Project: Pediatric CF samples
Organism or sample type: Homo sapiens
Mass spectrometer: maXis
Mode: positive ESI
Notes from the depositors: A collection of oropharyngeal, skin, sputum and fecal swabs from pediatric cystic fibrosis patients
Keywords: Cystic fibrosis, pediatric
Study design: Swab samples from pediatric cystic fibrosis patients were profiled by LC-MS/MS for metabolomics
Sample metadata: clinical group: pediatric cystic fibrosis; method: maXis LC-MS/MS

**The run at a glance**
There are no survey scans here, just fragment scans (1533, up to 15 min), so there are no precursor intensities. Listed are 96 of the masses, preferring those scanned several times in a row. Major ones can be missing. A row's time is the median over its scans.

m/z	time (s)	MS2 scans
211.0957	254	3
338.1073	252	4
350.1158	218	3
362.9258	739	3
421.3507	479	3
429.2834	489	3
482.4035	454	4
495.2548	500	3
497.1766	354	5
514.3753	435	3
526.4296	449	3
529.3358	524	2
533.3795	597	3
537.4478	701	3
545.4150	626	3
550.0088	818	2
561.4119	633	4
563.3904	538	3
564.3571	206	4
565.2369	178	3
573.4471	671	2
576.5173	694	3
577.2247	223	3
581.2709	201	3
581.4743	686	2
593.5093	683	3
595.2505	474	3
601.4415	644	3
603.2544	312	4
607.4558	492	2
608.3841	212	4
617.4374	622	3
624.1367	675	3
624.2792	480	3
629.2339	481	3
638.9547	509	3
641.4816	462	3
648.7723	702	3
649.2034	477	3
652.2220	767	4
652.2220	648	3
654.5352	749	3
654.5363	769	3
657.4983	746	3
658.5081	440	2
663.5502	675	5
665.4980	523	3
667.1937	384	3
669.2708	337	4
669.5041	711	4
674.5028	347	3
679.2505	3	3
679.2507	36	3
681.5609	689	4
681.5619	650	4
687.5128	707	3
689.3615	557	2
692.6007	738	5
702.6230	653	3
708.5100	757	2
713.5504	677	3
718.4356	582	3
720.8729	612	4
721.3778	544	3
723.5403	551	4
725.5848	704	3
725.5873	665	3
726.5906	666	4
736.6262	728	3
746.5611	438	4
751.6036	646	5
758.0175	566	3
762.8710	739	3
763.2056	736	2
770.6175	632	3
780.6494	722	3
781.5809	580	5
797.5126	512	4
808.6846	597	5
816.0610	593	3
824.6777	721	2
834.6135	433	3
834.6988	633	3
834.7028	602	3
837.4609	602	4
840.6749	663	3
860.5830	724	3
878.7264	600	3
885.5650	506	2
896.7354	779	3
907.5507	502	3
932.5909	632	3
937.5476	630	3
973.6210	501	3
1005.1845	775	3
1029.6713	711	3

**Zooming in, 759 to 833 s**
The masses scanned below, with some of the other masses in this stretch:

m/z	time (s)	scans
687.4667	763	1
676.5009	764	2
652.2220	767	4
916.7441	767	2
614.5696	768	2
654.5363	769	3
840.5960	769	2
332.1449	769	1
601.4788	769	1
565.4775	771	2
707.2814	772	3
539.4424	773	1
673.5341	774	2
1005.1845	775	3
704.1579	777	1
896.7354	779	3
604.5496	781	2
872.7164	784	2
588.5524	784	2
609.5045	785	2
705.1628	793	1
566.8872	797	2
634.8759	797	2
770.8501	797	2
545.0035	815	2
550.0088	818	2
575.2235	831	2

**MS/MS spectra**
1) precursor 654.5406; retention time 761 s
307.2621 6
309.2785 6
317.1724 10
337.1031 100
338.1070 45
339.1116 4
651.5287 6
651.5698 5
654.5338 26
Tentative composition C40H73NNaO4+. Another ion of the same compound would help confirm this.

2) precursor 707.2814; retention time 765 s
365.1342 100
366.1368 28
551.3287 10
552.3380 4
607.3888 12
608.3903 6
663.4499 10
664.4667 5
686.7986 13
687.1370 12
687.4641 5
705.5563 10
Tentative composition C40H44NaO10+. (p = 0.58).
Peaks: 365.1342: C20H22NaO5+

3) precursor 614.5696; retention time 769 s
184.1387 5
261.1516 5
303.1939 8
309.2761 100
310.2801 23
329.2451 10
Ion C37H76NO5+, likely [M+NH4]+ of C37H72O5; structure open.

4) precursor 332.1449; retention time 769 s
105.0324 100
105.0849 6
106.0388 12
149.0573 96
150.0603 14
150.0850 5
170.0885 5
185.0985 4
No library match. Candidate ion formulas, none certain: C14H26N3O2S2+ 0.14. Small ions: 106.0388 C5H4N3+.

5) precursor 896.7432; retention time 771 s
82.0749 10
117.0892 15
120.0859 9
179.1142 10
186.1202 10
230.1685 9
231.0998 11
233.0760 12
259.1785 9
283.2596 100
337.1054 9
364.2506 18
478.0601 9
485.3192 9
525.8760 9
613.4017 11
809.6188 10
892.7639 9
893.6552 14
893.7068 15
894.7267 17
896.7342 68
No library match. Formula: undetermined.

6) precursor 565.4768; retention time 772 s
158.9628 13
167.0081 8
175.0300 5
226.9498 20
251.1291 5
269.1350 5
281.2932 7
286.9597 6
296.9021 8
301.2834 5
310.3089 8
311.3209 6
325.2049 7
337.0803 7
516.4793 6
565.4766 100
Tentative composition C33H66NaO5+. Another ion of the same compound would help confirm this.

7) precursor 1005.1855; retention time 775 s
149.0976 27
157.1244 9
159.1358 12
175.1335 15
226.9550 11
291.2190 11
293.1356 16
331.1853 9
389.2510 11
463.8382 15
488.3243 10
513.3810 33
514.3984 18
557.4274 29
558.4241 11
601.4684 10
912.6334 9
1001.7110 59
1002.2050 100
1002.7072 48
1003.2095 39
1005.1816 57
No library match. Formula: undetermined.

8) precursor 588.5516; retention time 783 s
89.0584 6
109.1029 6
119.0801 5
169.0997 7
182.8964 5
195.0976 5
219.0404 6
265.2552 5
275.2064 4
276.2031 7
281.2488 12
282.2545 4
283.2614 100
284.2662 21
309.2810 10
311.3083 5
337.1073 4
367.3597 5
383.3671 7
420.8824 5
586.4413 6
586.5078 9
Ion C35H74NO5+, likely [M+NH4]+ of C35H70O5; structure open. A better scan would help confirm this. (p = 0.81).
Peaks: 283.2614: C18H35O2+
Candidates for C35H70O5 [M+NH4]+, with the chance of each: 2-[2-(2-tridecoxyethoxy)ethoxy]ethyl hexadecanoate, CCCCCCCCCCCCCCCC(=O)OCCOCCOCCOCCCCCCCCCCCCC 0.42 | something else 0.58

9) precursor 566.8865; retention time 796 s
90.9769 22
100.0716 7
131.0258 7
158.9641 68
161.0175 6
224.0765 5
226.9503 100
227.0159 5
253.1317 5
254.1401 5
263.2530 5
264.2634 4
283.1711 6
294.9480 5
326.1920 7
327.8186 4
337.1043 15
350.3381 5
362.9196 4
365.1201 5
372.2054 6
Likely salt cluster ion. (p = 0.80)

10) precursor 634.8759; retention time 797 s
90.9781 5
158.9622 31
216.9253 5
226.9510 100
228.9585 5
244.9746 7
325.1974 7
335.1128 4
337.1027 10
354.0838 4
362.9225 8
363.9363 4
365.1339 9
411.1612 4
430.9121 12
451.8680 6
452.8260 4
Likely salt cluster ion. A better scan would help confirm this. (p = 0.78)

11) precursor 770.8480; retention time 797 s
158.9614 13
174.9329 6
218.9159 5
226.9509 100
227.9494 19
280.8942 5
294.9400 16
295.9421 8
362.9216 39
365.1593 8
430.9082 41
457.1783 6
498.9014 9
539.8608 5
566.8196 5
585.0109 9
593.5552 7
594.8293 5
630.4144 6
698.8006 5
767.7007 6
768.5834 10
Likely salt cluster ion. (p = 0.90)

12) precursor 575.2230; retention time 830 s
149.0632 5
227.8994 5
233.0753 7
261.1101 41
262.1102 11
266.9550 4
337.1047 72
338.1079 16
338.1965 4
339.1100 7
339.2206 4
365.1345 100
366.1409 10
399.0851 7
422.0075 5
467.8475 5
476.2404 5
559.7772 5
Ion C31H36NaO9+, likely [M+Na]+ of C31H36O9; structure open. (p = 0.77).
Peaks: 365.1345: C20H22NaO5+

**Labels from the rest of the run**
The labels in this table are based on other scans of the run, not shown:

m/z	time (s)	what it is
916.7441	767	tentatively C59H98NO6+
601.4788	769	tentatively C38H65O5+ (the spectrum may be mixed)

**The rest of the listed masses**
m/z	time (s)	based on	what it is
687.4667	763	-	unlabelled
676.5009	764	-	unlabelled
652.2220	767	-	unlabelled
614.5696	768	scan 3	probably C37H72O5 [M+NH4]+
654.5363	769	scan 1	tentatively C40H73NNaO4+
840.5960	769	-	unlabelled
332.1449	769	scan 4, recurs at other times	unlabelled (perhaps background, or a peak's tail)
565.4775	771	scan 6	tentatively C33H66NaO5+
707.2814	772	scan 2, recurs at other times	tentatively C40H44NaO10+ (perhaps background, or a peak's tail)
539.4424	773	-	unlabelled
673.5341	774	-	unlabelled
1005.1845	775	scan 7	unlabelled
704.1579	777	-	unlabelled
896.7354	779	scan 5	unlabelled
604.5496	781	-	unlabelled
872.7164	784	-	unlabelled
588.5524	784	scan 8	probably C35H70O5 [M+NH4]+
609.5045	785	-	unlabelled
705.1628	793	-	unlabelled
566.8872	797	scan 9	probably a salt cluster ion
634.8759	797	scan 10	probably a salt cluster ion
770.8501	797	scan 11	probably a salt cluster ion
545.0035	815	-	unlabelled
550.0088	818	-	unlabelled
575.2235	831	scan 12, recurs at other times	probably C31H36O9 [M+Na]+ (perhaps background, or a peak's tail)